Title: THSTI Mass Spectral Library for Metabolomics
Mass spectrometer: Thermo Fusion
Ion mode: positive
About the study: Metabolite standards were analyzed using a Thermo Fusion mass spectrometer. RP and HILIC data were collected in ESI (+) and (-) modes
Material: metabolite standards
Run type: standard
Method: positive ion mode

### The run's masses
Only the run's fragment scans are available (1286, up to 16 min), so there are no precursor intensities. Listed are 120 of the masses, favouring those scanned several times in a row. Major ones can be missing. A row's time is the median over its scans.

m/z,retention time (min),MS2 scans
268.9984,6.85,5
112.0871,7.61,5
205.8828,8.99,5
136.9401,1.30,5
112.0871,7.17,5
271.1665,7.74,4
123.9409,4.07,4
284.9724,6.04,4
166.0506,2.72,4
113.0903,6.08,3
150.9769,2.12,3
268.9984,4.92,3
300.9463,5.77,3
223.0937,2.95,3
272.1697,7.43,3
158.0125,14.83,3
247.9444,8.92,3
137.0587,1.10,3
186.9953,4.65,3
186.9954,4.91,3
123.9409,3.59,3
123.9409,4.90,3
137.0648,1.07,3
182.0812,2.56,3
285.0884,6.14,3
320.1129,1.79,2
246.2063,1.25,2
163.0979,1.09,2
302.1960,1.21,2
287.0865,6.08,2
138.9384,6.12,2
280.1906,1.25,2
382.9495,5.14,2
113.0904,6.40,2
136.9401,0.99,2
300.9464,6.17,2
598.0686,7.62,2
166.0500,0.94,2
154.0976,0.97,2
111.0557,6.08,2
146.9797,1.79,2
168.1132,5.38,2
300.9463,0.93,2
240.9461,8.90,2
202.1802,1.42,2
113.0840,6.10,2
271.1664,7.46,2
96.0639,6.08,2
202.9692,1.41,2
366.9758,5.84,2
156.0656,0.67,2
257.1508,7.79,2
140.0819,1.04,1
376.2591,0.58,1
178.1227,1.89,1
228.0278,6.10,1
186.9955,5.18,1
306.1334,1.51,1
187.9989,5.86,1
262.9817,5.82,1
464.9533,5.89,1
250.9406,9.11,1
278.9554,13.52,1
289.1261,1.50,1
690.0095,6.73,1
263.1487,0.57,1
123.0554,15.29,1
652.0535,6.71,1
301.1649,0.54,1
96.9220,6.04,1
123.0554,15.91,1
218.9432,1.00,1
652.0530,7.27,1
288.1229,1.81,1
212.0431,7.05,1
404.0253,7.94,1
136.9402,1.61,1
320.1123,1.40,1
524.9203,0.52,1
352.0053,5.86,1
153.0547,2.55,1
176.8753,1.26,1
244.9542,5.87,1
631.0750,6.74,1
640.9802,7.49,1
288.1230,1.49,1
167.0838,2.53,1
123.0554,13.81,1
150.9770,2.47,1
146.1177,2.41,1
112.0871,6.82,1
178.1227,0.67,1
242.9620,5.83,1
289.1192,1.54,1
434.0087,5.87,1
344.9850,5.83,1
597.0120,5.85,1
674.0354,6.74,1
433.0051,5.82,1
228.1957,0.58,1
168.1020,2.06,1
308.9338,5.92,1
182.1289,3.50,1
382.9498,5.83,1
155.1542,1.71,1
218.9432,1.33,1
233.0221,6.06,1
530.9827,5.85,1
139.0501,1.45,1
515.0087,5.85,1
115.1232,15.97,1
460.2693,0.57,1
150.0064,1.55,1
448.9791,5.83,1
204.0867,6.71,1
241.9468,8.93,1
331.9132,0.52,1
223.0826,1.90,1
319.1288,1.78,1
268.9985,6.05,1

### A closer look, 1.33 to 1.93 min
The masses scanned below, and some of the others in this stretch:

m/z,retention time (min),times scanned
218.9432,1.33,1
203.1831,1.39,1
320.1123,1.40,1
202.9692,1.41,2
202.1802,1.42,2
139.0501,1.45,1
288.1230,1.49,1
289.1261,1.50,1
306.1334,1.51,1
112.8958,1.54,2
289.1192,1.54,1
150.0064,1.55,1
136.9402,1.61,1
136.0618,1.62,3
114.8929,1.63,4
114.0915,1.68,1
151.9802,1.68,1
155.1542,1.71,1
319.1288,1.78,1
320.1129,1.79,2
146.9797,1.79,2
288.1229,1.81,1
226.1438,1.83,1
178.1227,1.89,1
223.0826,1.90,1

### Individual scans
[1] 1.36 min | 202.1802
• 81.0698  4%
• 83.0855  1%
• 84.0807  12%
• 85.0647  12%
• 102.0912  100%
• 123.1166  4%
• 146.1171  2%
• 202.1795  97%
Neutral formula C11H23NO2 ([M+H]+); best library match 4-Hydroxy-1-(2-hydroxyethyl)-2,2,6,6-tetramethylpiperidine, SMILES C1(C)(C)CC(O)CC(C)(C)N1CCO.
Peak assignments: 81.0698: C6H9+; 83.0855: C6H11+; 84.0807: C5H10N+ tetrahydropyridinium (piperidine type); 85.0647: C5H9O+; 102.0912: C5H12NO+; 123.1166: C9H15+; 146.1171: C7H16NO2+ (C4H8 lost); 202.1795: C11H24NO2+ (precursor)

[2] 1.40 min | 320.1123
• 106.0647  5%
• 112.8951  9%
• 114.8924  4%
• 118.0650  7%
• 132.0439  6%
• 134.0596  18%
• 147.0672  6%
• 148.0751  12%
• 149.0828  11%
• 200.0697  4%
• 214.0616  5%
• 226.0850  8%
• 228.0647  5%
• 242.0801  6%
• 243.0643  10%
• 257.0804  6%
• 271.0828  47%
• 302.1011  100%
Best ion formula, uncertain: C16H18NO6+.
Peak assignments: 106.0647: C7H8N+; 118.0650: C8H8N+; 132.0439: C8H6NO+; 134.0596: C8H8NO+; 148.0751: C9H10NO+; 149.0828: C9H11NO+•; 200.0697: C12H10NO2+; 226.0850: C14H12NO2+ (C2H6O4 lost); 228.0647: C13H10NO3+ (C3H8O3 lost); 242.0801: C14H12NO3+ (C2H6O3 lost); 243.0643: C14H11O4+ (C2H7NO2 lost); 257.0804: C15H13O4+ (CH5NO2 lost); 271.0828: C15H13NO4+•; 302.1011: C16H16NO5+ (H2O lost)

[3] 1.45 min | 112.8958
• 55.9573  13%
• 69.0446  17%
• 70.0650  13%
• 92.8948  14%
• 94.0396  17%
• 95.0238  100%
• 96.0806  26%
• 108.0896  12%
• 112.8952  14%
No formula scored well. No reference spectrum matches.

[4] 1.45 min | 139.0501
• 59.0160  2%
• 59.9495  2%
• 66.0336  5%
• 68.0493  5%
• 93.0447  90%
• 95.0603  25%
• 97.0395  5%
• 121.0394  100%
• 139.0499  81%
Level 2: Urocanic acid | C6H6N2O2 | [M+H]+ | O=C(O)C=Cc1c[nH]cn1.
Peak assignments: 66.0336: C4H4N+ (C2H3NO2 lost); 68.0493: C4H6N+ (C2HNO2 lost); 93.0447: C5H5N2+ (CH2O2 lost); 95.0603: C5H7N2+ (CO2 lost); 97.0395: C4H5N2O+ (C2H2O lost); 121.0394: C6H5N2O+ (H2O lost); 139.0499: C6H7N2O2+ (precursor)

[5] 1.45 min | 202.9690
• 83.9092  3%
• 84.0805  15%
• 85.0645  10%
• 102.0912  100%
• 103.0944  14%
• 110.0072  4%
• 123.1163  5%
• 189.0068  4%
No formula scored well. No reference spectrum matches.

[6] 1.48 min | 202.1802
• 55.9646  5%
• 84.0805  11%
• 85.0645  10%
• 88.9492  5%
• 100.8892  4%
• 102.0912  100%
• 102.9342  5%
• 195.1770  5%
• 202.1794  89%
[M+H]+ of C11H23NO2, probably 4-Hydroxy-1-(2-hydroxyethyl)-2,2,6,6-tetramethylpiperidine, CC1(C)CC(O)CC(C)(C)N1CCO.
Possible structures for C11H23NO2 [M+H]+ (probability): 4-Hydroxy-1-(2-hydroxyethyl)-2,2,6,6-tetramethylpiperidine, CC1(C)CC(O)CC(C)(C)N1CCO 0.76; 1-hydroxy-2,2,6-trimethyl-6-propylpiperidin-4-ol, CCCC1(C)CC(O)CC(C)(C)N1O 0.03; other 0.21
Peak assignments: 84.0805: C5H10N+ tetrahydropyridinium (piperidine type); 85.0645: C5H9O+; 102.0912: C5H12NO+; 202.1794: C11H24NO2+ (precursor)

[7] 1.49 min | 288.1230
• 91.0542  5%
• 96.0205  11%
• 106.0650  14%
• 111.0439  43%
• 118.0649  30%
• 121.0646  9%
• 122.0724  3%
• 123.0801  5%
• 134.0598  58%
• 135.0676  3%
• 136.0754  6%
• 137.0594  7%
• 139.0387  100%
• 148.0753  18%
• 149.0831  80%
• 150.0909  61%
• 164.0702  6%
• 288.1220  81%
Ion formula C16H18NO4+; adduct and structure open.
Peak assignments: 91.0542: C7H7+; 96.0205: C5H4O2+•; 106.0650: C7H8N+; 111.0439: C6H7O2+; 118.0649: C8H8N+; 121.0646: C8H9O+; 123.0801: C8H11O+; 134.0598: C8H8NO+; 136.0754: C8H10NO+; 137.0594: C8H9O2+; 139.0387: C7H7O3+; 148.0753: C9H10NO+; 149.0831: C9H11NO+•; 150.0909: C9H12NO+; 164.0702: C9H10NO2+; 288.1220: C16H18NO4+ (precursor)

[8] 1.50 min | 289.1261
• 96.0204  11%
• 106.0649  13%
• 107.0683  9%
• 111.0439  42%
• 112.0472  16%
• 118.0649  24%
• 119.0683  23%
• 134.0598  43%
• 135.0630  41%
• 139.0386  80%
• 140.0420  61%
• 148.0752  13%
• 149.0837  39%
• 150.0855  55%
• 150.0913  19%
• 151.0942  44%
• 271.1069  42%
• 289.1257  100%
Ion formula C16H18NO4+; adduct and structure open. The selected precursor is its M+1 isotope peak.

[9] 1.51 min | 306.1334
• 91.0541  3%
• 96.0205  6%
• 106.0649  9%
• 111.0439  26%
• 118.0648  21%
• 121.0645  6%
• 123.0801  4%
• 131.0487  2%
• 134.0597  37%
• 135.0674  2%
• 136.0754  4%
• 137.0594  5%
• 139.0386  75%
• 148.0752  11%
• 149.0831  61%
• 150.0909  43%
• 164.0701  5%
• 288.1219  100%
Likely formula C16H19NO5 ([M+H]+, ion C16H20NO5+). Likely class: Benzene and substituted derivatives.
Peak assignments: 106.0649: C7H8N+; 111.0439: C6H7O2+; 118.0648: C8H8N+; 121.0645: C8H9O+; 123.0801: C8H11O+; 134.0597: C8H8NO+; 137.0594: C8H9O2+; 139.0386: C7H7O3+; 148.0752: C9H10NO+; 149.0831: C9H11NO+•; 150.0909: C9H12NO+; 164.0701: C9H10NO2+; 288.1219: C16H18NO4+ (H2O lost)

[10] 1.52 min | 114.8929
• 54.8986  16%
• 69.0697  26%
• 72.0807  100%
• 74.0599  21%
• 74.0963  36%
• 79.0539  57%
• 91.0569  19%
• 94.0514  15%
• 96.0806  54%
No formula scored well. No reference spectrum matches.

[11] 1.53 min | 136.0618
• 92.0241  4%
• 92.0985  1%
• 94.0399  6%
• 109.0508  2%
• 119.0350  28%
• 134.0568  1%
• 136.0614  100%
Ion formula C5H6N5+; adduct and structure open. Likely class: Imidazopyrimidines.
Peak assignments: 92.0241: C4H2N3+ (CH4N2 lost); 94.0399: C4H4N3+ (CH2N2 lost); 109.0508: C4H5N4+ (HCN lost); 119.0350: C5H3N4+ (NH3 lost)

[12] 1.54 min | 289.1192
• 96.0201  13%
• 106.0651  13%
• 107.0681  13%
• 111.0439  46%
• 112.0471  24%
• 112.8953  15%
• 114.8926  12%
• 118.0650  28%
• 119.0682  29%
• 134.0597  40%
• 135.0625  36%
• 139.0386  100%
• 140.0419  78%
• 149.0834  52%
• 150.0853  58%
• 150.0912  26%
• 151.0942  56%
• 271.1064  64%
Low-mass fragments fit 150.0912 C9H12NO+, 139.0386 C7H7O3+, 118.0650 C8H8N+, 111.0439 C6H7O2+, 106.0651 C7H8N+. No formula scored well. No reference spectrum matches.

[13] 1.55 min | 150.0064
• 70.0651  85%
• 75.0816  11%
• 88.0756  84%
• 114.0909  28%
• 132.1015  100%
No formula scored well. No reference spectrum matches.

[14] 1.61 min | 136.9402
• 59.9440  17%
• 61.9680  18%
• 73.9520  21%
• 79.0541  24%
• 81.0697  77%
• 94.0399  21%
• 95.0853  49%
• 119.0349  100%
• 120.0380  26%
No formula scored well. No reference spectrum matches.

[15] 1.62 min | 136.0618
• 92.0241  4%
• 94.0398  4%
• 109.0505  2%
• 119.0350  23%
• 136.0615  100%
Ion formula C5H6N5+; adduct and structure open. Likely class: Imidazopyrimidines.
Peak assignments: 92.0241: C4H2N3+ (CH4N2 lost); 94.0398: C4H4N3+ (CH2N2 lost); 109.0505: C4H5N4+ (HCN lost); 119.0350: C5H3N4+ (NH3 lost); 136.0615: C5H6N5+ (precursor)

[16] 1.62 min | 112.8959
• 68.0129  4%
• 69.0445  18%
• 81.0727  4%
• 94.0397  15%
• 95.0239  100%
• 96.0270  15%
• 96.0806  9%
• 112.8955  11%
No formula scored well. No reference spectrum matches.

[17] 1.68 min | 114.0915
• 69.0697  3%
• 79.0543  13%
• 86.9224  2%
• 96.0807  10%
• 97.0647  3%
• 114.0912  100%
Ion formula C6H12NO+; adduct and structure open.
Peak assignments: 69.0697: C5H9+ (CH3NO lost); 79.0543: C6H7+ (H2O + NH3 lost); 96.0807: C6H10N+ (H2O lost); 97.0647: C6H9O+ (NH3 lost); 114.0912: C6H12NO+ (precursor)

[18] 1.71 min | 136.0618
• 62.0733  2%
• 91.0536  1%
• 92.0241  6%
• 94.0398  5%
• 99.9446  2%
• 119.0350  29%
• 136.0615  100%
Ion formula C5H6N5+; adduct and structure open. Likely class: Imidazopyrimidines.
Peak assignments: 92.0241: C4H2N3+ (CH4N2 lost); 94.0398: C4H4N3+ (CH2N2 lost); 119.0350: C5H3N4+ (NH3 lost); 136.0615: C5H6N5+ (precursor)

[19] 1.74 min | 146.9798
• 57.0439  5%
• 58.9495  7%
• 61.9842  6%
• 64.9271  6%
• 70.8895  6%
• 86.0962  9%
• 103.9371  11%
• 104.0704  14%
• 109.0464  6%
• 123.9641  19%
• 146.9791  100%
Likely inorganic or metal-containing ion.

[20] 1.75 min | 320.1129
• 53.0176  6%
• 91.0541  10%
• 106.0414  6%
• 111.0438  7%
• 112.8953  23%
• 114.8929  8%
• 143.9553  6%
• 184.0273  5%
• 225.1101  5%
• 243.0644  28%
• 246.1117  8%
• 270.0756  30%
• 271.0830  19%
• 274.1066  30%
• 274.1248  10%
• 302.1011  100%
Ion formula C16H18NO6+; adduct and structure open.
Peak assignments: 91.0541: C7H7+; 111.0438: C6H7O2+; 243.0644: C14H11O4+ (C2H7NO2 lost); 246.1117: C14H16NO3+ (C2H2O3 lost); 270.0756: C15H12NO4+; 271.0830: C15H13NO4+•; 274.1066: C15H16NO4+ (CH2O2 lost); 302.1011: C16H16NO5+ (H2O lost)

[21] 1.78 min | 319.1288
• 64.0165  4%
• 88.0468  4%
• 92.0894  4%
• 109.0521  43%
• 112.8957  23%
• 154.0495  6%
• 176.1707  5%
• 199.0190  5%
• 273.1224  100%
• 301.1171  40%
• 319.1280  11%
Best ion formula, uncertain: C16H19N2O5+.
Possible structures for C16H18N2O5 [M+H]+ (probability): CCC1(c2ccccc2)C(=O)NC(=O)N(CCCC(=O)O)C1=O 0.27; COc1ccc(C=C2NC(=O)N(CCCCC(=O)O)C2=O)cc1 0.05; other 0.68
Peak assignments: 109.0521: C6H7NO+•; 154.0495: C7H8NO3+; 273.1224: C15H17N2O3+ (CH2O2 lost); 301.1171: C16H17N2O4+ (H2O lost); 319.1280: C16H19N2O5+ (precursor)

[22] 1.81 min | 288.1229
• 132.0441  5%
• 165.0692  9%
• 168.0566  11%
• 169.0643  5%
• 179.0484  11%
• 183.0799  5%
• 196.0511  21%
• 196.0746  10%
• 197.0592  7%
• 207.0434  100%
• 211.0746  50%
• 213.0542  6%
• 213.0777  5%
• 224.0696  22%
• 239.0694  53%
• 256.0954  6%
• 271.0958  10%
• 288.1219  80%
Ion formula C16H18NO4+; adduct and structure open.
Peak assignments: 132.0441: C8H6NO+; 165.0692: C13H9+; 168.0566: C12H8O+•; 169.0643: C12H9O+; 179.0484: C13H7O+; 183.0799: C13H11O+; 196.0511: C13H8O2+•; 196.0746: C13H10NO+ (C3H8O3 lost); 197.0592: C13H9O2+ (C3H9NO2 lost); 211.0746: C14H11O2+ (C2H7NO2 lost); 213.0542: C13H9O3+ (C3H9NO lost); 224.0696: C14H10NO2+; 239.0694: C15H11O3+; 271.0958: C16H15O4+ (NH3 lost); 288.1219: C16H18NO4+ (precursor)

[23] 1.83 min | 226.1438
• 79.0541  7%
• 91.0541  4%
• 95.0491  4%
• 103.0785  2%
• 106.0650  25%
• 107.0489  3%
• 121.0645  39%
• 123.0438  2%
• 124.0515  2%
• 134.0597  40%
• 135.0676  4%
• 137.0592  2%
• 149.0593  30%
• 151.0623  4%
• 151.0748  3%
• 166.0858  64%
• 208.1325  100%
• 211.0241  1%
Tentatively Metiprenaline, COc1cc(C(O)CNC(C)C)ccc1O (C12H19NO3, [M+H]+). Likely class: Phenols.
Possible structures for C12H19NO3 [M+H]+ (probability): Metiprenaline, COc1cc(C(O)CNC(C)C)ccc1O 0.61; other 0.39
Peak assignments: 79.0541: C6H7+; 91.0541: C7H7+; 95.0491: C6H7O+; 106.0650: C7H8N+; 121.0645: C8H9O+; 149.0593: C9H9O2+; 166.0858: C9H12NO2+ (C3H8O lost); 208.1325: C12H18NO2+ (H2O lost)

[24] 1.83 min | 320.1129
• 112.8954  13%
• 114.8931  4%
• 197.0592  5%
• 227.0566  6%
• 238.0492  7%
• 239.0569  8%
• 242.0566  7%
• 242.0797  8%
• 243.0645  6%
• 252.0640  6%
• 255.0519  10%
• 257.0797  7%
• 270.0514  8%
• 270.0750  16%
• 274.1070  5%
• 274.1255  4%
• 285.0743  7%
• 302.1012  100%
Likely formula C16H17NO6 ([M+H]+, ion C16H18NO6+).
Peak assignments: 197.0592: C13H9O2+; 238.0492: C14H8NO3+; 243.0645: C14H11O4+ (C2H7NO2 lost); 257.0797: C15H13O4+ (CH5NO2 lost); 270.0750: C15H12NO4+; 274.1070: C15H16NO4+ (CH2O2 lost); 302.1012: C16H16NO5+ (H2O lost)

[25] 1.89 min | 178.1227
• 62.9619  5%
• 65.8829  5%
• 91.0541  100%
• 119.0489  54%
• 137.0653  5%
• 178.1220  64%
Ion formula C11H16NO+; adduct and structure open.
Possible structures for C11H16NO [M]+ (probability): (2-formylphenyl)methyl-trimethylazanium, C[N+](C)(C)Cc1ccccc1C=O 0.38; (4-formylphenyl)methyl-trimethylazanium, C[N+](C)(C)Cc1ccc(C=O)cc1 0.25; trimethyl-(2-oxo-1-phenylethyl)azanium, C[N+](C)(C)C(C=O)c1ccccc1 0.05; trimethyl(phenacyl)azanium, C[N+](C)(C)CC(=O)c1ccccc1 0.05; other 0.27
Peak assignments: 91.0541: C7H7+ (C4H9NO lost); 119.0489: C8H7O+ (C3H9N lost); 178.1220: C11H16NO+ (precursor)

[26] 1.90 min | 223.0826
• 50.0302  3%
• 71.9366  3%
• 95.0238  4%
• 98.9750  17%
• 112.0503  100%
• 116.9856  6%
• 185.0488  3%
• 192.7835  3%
Likely formula C9H10N4O3 ([M+H]+, ion C9H11N4O3+).
Peak assignments: 95.0238: C4H3N2O+; 112.0503: C4H6N3O+

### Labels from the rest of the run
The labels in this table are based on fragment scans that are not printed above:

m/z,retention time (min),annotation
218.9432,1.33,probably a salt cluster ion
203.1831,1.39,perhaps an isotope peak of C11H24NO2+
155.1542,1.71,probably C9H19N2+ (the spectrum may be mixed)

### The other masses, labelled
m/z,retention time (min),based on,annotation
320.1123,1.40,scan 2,tentatively C16H18NO6+
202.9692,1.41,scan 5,not assigned
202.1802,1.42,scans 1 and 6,"putatively 4-Hydroxy-1-(2-hydroxyethyl)-2,2,6,6-tetramethylpiperidine, C11H23NO2 [M+H]+, usually a lab contaminant"
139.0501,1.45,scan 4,"putatively Urocanic acid, C6H6N2O2 [M+H]+"
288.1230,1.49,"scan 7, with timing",probably [M+H-H2O]+ of the molecule that gives 306.1334 (C16H19NO5)
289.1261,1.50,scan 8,perhaps an isotope peak of C16H18NO4+
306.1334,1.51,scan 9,probably C16H19NO5 [M+H]+
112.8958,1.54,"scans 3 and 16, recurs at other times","not assigned (perhaps background, or a peak's tail)"
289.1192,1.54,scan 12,not assigned
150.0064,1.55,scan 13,not assigned
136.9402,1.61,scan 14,not assigned
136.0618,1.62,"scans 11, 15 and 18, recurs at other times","C5H6N5+ (perhaps background, or a peak's tail)"
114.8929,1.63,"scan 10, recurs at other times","not assigned (perhaps background, or a peak's tail)"
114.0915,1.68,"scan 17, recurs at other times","C6H12NO+ (perhaps background, or a peak's tail)"
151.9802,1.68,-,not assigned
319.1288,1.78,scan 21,tentatively C16H19N2O5+
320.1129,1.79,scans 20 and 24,probably C16H17NO6 [M+H]+
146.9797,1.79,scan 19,probably an inorganic or metal-containing ion
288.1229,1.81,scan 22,C16H18NO4+
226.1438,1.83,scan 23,"tentatively Metiprenaline, C12H19NO3 [M+H]+"
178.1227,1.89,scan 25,C11H16NO+
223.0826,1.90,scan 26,probably C9H10N4O3 [M+H]+

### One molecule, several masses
- At 1.51 min, 2 masses probably come from one molecule, C16H19NO5: 306.1334 [M+H]+ and 288.1230 [M+H-H2O]+.